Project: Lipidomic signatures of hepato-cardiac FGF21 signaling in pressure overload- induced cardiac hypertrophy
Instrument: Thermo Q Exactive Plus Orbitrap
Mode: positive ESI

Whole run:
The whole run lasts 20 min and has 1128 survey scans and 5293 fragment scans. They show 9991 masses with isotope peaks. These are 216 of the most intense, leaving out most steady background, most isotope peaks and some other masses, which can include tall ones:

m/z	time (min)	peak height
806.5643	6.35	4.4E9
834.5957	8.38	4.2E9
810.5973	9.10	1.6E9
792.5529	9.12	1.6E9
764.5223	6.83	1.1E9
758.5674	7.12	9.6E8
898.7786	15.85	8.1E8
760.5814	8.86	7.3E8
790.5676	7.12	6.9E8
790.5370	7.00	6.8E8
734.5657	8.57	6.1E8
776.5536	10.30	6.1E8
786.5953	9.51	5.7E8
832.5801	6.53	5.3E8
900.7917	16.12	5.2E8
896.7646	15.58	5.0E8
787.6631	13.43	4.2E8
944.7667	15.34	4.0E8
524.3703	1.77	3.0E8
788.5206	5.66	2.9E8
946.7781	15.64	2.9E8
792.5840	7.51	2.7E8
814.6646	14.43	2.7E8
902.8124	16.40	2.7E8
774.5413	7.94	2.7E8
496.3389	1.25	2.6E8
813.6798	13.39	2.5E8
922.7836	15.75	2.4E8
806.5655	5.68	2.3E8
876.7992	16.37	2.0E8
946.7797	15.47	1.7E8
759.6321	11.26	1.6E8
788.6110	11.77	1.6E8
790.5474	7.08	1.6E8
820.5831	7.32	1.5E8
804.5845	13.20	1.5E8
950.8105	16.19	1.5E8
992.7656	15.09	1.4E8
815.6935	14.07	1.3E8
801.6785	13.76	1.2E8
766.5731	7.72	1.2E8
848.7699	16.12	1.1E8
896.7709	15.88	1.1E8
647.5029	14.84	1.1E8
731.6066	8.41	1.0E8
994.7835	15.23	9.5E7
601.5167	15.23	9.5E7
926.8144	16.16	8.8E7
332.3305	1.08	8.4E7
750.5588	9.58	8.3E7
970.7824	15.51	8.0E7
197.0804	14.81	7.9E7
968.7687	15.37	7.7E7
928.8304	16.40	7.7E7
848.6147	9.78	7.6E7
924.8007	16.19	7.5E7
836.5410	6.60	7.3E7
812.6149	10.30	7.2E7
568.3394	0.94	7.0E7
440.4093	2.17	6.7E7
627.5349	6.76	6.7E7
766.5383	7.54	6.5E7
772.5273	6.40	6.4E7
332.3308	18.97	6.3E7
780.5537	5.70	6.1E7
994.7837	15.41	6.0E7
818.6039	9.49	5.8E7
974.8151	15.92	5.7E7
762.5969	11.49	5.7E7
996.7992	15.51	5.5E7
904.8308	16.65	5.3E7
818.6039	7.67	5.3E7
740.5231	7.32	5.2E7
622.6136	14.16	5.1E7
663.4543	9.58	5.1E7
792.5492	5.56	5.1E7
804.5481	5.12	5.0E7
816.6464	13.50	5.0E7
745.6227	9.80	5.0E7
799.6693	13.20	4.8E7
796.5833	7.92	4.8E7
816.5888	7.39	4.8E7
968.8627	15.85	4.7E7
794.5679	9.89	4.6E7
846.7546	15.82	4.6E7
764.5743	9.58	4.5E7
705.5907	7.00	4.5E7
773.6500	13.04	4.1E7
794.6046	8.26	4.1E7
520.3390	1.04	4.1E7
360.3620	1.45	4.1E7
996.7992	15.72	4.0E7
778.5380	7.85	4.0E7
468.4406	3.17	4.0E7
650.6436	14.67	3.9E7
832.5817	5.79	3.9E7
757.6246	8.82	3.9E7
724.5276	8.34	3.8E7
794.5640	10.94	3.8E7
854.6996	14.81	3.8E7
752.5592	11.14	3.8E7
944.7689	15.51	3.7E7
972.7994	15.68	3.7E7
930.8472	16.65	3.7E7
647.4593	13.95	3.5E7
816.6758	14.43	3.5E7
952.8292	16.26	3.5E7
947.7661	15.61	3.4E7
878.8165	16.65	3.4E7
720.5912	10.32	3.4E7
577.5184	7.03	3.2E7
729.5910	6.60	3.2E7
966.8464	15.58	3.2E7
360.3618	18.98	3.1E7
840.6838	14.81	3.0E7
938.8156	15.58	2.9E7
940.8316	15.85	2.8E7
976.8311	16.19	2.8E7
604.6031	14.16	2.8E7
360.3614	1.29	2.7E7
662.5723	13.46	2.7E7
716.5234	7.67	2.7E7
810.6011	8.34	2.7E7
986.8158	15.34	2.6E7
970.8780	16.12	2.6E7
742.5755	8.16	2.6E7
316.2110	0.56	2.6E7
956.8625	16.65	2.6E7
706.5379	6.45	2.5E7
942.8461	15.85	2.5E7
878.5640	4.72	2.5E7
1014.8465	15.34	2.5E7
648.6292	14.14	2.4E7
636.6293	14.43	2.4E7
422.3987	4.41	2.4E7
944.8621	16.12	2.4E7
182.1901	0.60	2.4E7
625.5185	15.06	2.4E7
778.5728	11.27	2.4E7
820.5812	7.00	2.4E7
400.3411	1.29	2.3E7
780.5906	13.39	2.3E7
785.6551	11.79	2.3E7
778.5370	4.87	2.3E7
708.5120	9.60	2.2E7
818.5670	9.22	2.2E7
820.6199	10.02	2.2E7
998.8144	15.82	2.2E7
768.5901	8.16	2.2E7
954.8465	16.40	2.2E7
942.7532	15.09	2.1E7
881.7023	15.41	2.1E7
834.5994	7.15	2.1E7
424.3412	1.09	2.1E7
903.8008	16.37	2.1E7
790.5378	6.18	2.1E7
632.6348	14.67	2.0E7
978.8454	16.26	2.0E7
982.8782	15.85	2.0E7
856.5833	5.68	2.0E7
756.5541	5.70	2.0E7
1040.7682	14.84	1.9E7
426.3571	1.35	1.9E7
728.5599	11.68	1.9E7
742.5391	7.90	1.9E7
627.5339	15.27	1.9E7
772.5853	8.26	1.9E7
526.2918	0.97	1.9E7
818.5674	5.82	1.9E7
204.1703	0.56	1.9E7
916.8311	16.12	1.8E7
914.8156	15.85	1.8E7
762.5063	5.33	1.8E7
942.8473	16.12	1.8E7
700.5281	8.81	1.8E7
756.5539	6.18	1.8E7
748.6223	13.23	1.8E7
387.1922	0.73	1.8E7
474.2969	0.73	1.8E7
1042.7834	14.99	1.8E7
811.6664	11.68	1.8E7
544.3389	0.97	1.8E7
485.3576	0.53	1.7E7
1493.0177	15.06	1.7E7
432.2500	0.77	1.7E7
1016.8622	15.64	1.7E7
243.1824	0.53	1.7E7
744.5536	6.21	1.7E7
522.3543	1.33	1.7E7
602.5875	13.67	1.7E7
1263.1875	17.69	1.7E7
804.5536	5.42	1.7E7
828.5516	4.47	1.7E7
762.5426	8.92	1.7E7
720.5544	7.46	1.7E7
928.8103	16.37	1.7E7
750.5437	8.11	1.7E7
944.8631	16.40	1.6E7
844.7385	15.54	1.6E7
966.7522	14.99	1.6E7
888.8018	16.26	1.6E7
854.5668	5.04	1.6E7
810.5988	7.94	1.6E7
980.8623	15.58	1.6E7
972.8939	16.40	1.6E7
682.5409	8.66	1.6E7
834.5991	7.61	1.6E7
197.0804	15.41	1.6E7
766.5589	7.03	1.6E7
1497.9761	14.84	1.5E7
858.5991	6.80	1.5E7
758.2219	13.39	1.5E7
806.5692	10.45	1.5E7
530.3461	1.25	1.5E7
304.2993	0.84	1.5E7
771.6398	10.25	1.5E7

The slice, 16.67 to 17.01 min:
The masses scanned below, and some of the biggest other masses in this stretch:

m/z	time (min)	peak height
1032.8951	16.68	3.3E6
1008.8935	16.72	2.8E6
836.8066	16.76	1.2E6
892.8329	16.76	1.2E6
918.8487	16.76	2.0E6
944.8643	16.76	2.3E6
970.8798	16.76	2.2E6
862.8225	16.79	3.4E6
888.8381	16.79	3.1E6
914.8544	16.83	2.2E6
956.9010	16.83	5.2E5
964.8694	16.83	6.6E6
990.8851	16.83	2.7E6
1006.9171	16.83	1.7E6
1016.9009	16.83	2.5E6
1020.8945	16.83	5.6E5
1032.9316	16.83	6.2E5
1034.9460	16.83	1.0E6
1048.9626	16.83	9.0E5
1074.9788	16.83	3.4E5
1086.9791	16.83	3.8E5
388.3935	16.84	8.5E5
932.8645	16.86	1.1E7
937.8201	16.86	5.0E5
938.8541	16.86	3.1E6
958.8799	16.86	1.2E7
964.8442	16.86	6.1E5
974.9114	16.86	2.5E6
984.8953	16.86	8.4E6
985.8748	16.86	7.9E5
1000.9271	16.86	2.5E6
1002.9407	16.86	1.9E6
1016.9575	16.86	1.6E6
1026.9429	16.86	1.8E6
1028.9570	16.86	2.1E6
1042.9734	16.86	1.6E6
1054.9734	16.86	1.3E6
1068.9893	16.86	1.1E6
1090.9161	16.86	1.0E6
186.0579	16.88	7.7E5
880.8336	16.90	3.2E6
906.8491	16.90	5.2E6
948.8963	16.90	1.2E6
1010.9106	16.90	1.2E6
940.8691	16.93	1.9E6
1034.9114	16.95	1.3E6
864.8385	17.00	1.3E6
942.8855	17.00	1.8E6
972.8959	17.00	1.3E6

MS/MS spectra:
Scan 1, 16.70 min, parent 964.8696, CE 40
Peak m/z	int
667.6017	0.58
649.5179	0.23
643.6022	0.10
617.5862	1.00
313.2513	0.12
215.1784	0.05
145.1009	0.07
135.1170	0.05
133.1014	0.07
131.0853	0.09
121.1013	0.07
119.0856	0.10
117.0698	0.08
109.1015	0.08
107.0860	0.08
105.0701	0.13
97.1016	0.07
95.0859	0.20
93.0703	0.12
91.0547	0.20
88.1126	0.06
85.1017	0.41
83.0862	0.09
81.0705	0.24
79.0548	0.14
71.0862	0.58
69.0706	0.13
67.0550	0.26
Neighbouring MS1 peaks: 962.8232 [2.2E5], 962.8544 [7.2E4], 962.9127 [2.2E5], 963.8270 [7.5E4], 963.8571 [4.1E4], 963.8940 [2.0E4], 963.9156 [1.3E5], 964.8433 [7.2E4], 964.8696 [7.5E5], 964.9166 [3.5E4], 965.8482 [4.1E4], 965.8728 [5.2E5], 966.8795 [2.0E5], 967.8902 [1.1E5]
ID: C63H114NO5+; most likely C63H110O5 as [M+NH4]+. No structure assigned. Estimated probability 0.99.
Peak assignments: 667.6017 = C45H79O3+; 643.6022 = C43H79O3+; 617.5862 = C41H77O3+; 145.1009 = C11H13+; 135.1170 = C10H15+; 133.1014 = C10H13+; 131.0853 = C10H11+; 121.1013 = C9H13+; 119.0856 = C9H11+; 117.0698 = C9H9+; 109.1015 = C8H13+; 107.0860 = C8H11+; 105.0701 = C8H9+; 97.1016 = C7H13+; 95.0859 = C7H11+; 93.0703 = C7H9+; 91.0547 = C7H7+; 85.1017 = C6H13+; 83.0862 = C6H11+; 81.0705 = C6H9+; 79.0548 = C6H7+; 71.0862 = C5H11+; 69.0706 = C5H9+; 67.0550 = C5H7+

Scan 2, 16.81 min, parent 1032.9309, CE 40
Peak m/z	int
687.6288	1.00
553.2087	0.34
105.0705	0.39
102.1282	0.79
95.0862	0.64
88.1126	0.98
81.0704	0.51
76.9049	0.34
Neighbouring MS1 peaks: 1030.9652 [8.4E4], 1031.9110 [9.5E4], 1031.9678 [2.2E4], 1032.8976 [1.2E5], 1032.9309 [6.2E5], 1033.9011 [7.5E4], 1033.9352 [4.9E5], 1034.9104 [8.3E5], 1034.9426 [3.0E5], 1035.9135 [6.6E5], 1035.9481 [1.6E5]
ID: Tentative composition C68H122NO5+. This ion alone may not settle the call. Estimated probability 0.62.
Peak assignments: 687.6288 = C45H83O4+; 105.0705 = C8H9+; 102.1282 = C6H16N+; 95.0862 = C7H11+; 88.1126 = C5H14N+; 81.0704 = C6H9+

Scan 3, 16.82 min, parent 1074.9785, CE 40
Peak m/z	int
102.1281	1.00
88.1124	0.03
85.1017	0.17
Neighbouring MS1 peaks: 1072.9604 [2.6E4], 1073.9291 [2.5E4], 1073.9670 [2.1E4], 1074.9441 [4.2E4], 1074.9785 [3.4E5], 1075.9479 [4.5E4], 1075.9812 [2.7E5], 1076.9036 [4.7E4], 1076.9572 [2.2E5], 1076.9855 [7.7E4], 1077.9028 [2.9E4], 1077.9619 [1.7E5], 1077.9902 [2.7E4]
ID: Low-mass fragments fit 102.1281 C6H16N+, 85.1017 C6H13+. Formula: undetermined. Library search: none.

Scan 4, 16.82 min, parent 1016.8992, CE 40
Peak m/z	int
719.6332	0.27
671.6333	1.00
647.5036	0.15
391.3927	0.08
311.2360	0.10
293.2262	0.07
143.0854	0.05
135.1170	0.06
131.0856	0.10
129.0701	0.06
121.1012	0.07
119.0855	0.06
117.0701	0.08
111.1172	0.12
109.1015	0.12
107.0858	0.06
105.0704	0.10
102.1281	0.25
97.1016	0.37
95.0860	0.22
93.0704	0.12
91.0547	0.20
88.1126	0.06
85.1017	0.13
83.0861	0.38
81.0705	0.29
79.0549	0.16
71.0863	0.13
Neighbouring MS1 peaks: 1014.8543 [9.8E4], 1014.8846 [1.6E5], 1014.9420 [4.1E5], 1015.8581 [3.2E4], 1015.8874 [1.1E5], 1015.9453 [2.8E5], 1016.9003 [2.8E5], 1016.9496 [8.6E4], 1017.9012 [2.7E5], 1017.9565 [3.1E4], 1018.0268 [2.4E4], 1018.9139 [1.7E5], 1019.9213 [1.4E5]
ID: Tentative composition C67H118NO5+. This ion alone may not settle the call. Estimated probability 0.80.
Peak assignments: 719.6332 = C49H83O3+; 671.6333 = C45H83O3+; 647.5036 = C43H67O4+; 391.3927 = C27H51O+; 311.2360 = C22H31O+; 293.2262 = C22H29+; 143.0854 = C11H11+; 135.1170 = C10H15+; 131.0856 = C10H11+; 129.0701 = C10H9+; 121.1012 = C9H13+; 119.0855 = C9H11+; 117.0701 = C9H9+; 111.1172 = C8H15+; 109.1015 = C8H13+; 107.0858 = C8H11+; 105.0704 = C8H9+; 102.1281 = C6H16N+; 97.1016 = C7H13+; 95.0860 = C7H11+; 93.0704 = C7H9+; 91.0547 = C7H7+; 88.1126 = C5H14N+; 85.1017 = C6H13+; 83.0861 = C6H11+; 81.0705 = C6H9+; 79.0549 = C6H7+; 71.0863 = C5H11+

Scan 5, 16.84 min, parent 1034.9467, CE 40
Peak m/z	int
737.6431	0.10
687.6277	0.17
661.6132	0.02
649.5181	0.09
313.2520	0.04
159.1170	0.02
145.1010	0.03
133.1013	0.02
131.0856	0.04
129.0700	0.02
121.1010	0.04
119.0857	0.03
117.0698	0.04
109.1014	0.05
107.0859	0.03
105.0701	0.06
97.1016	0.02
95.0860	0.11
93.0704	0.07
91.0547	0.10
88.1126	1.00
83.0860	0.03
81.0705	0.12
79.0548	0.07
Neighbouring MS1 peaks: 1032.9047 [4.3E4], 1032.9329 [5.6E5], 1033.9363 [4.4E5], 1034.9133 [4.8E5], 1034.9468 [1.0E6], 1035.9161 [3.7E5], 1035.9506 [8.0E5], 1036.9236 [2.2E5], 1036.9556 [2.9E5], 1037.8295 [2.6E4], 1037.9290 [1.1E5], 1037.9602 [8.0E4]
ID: Low-mass fragments fit 105.0701 C8H9+, 95.0860 C7H11+, 93.0704 C7H9+, 91.0547 C7H7+, 88.1126 C5H14N+, 81.0705 C6H9+, 79.0548 C6H7+. Formula: undetermined. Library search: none.

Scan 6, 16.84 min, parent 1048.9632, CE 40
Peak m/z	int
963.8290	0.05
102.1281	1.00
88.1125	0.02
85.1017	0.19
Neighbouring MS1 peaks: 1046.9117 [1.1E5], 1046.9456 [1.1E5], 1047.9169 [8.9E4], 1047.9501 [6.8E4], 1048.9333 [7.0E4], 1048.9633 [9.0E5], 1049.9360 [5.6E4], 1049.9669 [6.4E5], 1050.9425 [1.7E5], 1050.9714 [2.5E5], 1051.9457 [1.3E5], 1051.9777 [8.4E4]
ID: Low-mass fragments fit 102.1281 C6H16N+, 85.1017 C6H13+. Formula: undetermined. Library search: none.

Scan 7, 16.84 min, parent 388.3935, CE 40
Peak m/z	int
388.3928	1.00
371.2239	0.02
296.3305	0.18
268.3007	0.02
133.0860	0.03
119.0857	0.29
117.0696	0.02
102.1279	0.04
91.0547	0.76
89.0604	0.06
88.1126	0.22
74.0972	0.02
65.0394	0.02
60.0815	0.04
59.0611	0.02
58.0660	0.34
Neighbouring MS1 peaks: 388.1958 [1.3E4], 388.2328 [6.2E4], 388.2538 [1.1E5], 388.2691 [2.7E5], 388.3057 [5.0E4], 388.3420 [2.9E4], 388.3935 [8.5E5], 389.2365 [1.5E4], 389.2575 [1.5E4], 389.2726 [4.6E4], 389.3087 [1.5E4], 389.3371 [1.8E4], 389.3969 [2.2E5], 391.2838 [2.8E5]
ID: The ion is C27H50N+. Estimated probability 1.00.
Peak assignments: 388.3928 = C27H50N+ precursor; 296.3305 = C20H42N+ (C7H8 lost); 119.0857 = C9H11+; 102.1279 = C6H16N+; 91.0547 = C7H7+; 88.1126 = C5H14N+; 60.0815 = C3H10N+; 58.0660 = C3H8N+

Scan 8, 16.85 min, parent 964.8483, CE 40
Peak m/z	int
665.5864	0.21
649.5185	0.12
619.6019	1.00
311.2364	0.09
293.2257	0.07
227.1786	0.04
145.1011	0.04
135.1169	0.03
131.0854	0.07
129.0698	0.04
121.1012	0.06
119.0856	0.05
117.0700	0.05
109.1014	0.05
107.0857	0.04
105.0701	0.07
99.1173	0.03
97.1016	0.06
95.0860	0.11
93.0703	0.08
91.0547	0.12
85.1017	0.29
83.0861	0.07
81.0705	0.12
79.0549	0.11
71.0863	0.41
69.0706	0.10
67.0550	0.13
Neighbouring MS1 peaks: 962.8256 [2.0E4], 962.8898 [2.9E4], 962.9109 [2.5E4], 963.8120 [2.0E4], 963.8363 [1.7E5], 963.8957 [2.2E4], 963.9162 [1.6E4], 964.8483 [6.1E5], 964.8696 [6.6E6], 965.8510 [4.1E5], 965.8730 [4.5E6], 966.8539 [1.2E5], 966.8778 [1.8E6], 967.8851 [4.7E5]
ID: Low-mass fragments fit 131.0854 C10H11+, 121.1012 C9H13+, 105.0701 C8H9+, 97.1016 C7H13+, 95.0860 C7H11+, 93.0703 C7H9+, 91.0547 C7H7+, 85.1017 C6H13+, 83.0861 C6H11+, 81.0705 C6H9+, 79.0549 C6H7+, 71.0863 C5H11+, 69.0706 C5H9+, 67.0550 C5H7+. Formula: undetermined. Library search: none. The spectrum may be mixed.

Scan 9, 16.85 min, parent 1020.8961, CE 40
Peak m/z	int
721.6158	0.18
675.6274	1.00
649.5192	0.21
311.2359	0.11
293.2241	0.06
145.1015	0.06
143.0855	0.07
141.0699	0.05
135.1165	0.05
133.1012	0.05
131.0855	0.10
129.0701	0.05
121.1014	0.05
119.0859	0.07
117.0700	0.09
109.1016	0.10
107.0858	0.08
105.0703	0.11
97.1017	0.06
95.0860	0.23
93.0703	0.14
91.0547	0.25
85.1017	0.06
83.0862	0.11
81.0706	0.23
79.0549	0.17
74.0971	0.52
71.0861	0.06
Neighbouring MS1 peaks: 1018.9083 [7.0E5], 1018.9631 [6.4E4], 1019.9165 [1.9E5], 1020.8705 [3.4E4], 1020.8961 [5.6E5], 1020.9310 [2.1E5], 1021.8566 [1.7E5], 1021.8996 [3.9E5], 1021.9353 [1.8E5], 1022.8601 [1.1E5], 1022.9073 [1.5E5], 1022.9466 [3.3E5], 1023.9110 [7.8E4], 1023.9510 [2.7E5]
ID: The ion is C66H118NO6+. Estimated probability 0.99.
Peak assignments: 721.6158 = C48H81O4+; 675.6274 = C44H83O4+; 649.5192 = C43H69O4+; 145.1015 = C11H13+; 143.0855 = C11H11+; 141.0699 = C11H9+; 135.1165 = C10H15+; 133.1012 = C10H13+; 131.0855 = C10H11+; 129.0701 = C10H9+; 121.1014 = C9H13+; 119.0859 = C9H11+; 117.0700 = C9H9+; 109.1016 = C8H13+; 107.0858 = C8H11+; 105.0703 = C8H9+; 97.1017 = C7H13+; 95.0860 = C7H11+; 93.0703 = C7H9+; 91.0547 = C7H7+; 85.1017 = C6H13+; 83.0862 = C6H11+; 81.0706 = C6H9+; 79.0549 = C6H7+; 71.0861 = C5H11+

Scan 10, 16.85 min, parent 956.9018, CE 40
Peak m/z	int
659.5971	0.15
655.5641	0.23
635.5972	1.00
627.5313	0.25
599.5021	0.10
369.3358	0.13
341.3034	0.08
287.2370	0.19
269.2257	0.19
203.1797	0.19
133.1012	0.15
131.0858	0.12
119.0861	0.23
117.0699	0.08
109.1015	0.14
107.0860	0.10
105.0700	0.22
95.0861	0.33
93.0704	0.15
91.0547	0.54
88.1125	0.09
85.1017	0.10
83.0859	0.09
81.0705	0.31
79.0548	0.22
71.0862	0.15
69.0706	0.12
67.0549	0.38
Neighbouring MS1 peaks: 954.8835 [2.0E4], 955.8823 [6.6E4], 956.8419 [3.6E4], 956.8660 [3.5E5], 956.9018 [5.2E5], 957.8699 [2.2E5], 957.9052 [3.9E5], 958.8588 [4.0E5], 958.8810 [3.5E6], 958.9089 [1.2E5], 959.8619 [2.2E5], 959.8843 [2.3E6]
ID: Tentative composition C62H118NO5+. This ion alone may not settle the call. Estimated probability 0.74.
Peak assignments: 659.5971 = C43H79O4+; 635.5972 = C41H79O4+; 369.3358 = C23H45O3+; 287.2370 = C20H31O+; 269.2257 = C20H29+; 203.1797 = C15H23+; 133.1012 = C10H13+; 131.0858 = C10H11+; 119.0861 = C9H11+; 117.0699 = C9H9+; 109.1015 = C8H13+; 107.0860 = C8H11+; 105.0700 = C8H9+; 95.0861 = C7H11+; 93.0704 = C7H9+; 91.0547 = C7H7+; 88.1125 = C5H14N+; 85.1017 = C6H13+; 83.0859 = C6H11+; 81.0705 = C6H9+; 79.0548 = C6H7+; 71.0862 = C5H11+; 69.0706 = C5H9+; 67.0549 = C5H7+

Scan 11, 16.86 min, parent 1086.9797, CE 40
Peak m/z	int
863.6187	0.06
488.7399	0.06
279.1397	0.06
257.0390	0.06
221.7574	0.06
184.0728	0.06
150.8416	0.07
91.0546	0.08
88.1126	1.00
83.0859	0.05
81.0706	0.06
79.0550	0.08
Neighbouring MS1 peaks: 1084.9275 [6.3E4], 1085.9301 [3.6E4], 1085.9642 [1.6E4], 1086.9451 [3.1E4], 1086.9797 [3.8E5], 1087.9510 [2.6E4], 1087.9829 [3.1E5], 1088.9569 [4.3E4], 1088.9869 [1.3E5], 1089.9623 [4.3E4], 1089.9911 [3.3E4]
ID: Low-mass fragments fit 91.0546 C7H7+, 88.1126 C5H14N+, 83.0859 C6H11+, 81.0706 C6H9+, 79.0550 C6H7+. Formula: undetermined. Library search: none.

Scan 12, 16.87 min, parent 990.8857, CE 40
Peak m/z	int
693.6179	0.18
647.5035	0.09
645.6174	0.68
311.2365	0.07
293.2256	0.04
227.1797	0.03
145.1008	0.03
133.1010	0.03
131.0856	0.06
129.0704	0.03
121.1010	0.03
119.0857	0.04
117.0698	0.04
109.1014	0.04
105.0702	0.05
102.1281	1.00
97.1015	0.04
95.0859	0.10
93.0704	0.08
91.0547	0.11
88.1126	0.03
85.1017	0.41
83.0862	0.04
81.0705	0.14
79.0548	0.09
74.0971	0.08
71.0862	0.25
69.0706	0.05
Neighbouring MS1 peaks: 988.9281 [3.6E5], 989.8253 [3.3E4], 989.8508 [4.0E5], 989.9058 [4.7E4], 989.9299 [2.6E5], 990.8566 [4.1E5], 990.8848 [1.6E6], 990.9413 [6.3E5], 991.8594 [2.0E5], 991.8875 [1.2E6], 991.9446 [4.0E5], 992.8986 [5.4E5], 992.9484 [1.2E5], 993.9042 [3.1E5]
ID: Tentative composition C65H116NO5+. Estimated probability 0.57.
Peak assignments: 693.6179 = C47H81O3+; 645.6174 = C43H81O3+; 311.2365 = C22H31O+; 131.0856 = C10H11+; 119.0857 = C9H11+; 117.0698 = C9H9+; 105.0702 = C8H9+; 95.0859 = C7H11+; 93.0704 = C7H9+; 91.0547 = C7H7+; 85.1017 = C6H13+; 81.0705 = C6H9+; 79.0548 = C6H7+; 71.0862 = C5H11+; 69.0706 = C5H9+

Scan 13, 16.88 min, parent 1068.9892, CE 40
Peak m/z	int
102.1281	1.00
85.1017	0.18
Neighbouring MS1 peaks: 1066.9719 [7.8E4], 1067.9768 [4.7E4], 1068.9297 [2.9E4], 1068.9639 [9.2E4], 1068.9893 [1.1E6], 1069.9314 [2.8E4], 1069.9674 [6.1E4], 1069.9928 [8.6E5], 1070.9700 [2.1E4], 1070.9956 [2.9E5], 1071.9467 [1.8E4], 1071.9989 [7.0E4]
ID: Tentative composition C69H130NO6+. The call may need more than this one scan. Estimated probability 0.69.
Peak assignments: 85.1017 = C6H13+

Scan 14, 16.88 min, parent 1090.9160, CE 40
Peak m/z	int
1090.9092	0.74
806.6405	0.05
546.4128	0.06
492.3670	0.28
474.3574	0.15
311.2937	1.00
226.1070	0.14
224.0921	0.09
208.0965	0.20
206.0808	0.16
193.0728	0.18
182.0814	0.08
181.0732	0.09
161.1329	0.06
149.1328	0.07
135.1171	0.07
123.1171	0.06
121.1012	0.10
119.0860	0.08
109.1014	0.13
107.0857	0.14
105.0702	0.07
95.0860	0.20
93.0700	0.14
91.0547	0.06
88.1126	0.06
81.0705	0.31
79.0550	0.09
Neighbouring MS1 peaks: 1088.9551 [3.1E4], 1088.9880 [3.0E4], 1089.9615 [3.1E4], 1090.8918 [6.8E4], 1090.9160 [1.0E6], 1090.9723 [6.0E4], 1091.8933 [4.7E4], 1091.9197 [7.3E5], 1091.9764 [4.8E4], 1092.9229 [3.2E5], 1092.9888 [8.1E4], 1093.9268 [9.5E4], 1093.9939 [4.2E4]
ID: Low-mass fragments fit 161.1329 C12H17+, 149.1328 C11H17+, 135.1171 C10H15+, 123.1171 C9H15+, 121.1012 C9H13+, 119.0860 C9H11+, 109.1014 C8H13+, 107.0857 C8H11+, 105.0702 C8H9+, 95.0860 C7H11+, 93.0700 C7H9+, 91.0547 C7H7+, 88.1126 C5H14N+, 81.0705 C6H9+, 79.0550 C6H7+. Formula: undetermined. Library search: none.

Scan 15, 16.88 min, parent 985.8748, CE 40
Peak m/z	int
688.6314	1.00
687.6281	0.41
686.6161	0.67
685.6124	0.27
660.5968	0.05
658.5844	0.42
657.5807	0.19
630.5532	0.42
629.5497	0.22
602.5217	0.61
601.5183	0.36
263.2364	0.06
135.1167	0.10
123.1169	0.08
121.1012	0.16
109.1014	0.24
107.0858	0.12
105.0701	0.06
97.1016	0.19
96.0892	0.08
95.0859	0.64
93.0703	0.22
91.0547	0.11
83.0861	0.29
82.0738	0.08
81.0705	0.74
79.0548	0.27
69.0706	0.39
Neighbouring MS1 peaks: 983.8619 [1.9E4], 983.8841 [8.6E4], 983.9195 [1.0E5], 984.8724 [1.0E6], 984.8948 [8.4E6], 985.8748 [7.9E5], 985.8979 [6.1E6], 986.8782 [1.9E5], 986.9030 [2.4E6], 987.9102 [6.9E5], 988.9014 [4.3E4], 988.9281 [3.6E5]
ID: Low-mass fragments fit 135.1167 C10H15+, 123.1169 C9H15+, 121.1012 C9H13+, 109.1014 C8H13+, 107.0858 C8H11+, 105.0701 C8H9+, 97.1016 C7H13+, 95.0859 C7H11+, 93.0703 C7H9+, 91.0547 C7H7+, 83.0861 C6H11+, 81.0705 C6H9+, 79.0548 C6H7+, 69.0706 C5H9+. Formula: undetermined. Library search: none. The spectrum may be mixed.

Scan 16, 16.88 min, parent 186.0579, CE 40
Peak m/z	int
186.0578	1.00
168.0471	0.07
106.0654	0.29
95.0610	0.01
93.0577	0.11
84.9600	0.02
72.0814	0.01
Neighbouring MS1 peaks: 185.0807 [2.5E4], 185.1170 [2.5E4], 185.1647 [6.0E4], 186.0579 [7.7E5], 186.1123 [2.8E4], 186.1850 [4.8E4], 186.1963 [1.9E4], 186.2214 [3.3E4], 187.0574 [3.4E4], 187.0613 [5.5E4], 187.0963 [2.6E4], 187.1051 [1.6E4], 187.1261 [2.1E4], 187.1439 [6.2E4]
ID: Tentative composition C8H12NO2S+. Estimated probability 0.62.
Peak assignments: 186.0578 = C8H12NO2S+ precursor; 106.0654 = C7H8N+ (CH4O2S lost); 93.0577 = C6H7N+•; 72.0814 = C4H10N+

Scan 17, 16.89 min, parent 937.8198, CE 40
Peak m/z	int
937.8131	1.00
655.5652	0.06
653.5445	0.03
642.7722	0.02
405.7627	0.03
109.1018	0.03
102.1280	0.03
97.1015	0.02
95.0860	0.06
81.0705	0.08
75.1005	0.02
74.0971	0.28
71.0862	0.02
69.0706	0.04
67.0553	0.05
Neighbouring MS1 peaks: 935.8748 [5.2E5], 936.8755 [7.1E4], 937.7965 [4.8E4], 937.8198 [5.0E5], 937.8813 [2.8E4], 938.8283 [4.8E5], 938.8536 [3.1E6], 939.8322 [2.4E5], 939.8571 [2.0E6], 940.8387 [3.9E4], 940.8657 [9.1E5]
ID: Low-mass fragments fit 109.1018 C8H13+, 102.1280 C6H16N+, 97.1015 C7H13+, 95.0860 C7H11+, 81.0705 C6H9+, 74.0971 C4H12N+, 71.0862 C5H11+, 69.0706 C5H9+, 67.0553 C5H7+. Formula: undetermined. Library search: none.

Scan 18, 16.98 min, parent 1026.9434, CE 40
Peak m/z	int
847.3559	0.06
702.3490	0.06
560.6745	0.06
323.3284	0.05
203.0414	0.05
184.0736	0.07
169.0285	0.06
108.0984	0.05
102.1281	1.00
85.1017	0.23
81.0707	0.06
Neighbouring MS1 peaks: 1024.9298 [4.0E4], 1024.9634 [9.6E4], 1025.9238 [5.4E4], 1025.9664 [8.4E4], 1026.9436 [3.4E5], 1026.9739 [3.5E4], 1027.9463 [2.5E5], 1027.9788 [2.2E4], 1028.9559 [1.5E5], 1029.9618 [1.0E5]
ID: The ion is C66H124NO6+. A better scan would help confirm this. Estimated probability 0.96.
Peak assignments: 85.1017 = C6H13+; 81.0707 = C6H9+

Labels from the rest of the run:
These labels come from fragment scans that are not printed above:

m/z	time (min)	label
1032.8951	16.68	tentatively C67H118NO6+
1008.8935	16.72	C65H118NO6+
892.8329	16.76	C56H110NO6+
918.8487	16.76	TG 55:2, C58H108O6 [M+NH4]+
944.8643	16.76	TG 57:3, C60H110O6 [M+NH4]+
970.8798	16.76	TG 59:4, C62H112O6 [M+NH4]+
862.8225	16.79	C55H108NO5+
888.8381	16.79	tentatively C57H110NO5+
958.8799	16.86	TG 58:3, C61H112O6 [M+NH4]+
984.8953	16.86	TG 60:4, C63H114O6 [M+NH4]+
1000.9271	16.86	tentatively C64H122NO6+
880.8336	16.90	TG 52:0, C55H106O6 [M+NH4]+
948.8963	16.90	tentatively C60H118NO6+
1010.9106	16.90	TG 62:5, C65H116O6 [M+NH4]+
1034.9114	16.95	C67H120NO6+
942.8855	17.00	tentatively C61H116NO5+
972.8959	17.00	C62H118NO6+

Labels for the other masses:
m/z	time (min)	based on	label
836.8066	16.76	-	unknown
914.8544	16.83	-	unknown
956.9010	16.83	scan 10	tentatively C62H118NO5+
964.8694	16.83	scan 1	probably C63H110O5 [M+NH4]+
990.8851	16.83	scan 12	tentatively C65H116NO5+
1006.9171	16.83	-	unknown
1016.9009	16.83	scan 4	tentatively C67H118NO5+
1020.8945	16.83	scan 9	C66H118NO6+
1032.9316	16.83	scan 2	tentatively C68H122NO5+
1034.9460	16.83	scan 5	unknown
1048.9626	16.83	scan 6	unknown
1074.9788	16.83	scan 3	unknown
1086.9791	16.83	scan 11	unknown
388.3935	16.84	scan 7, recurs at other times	C27H50N+ (perhaps background, or a peak's tail)
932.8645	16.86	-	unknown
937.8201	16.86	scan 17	unknown
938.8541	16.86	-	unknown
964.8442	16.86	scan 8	unknown
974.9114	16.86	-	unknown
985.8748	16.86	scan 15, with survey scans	probably an isotope peak of 984.8725
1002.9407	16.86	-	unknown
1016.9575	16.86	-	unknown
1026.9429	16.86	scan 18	probably C66H124NO6+
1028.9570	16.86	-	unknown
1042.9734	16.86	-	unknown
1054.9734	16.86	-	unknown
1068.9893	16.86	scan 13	tentatively C69H130NO6+
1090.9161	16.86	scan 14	unknown
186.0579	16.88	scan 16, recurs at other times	tentatively C8H12NO2S+ (perhaps background, or a peak's tail)
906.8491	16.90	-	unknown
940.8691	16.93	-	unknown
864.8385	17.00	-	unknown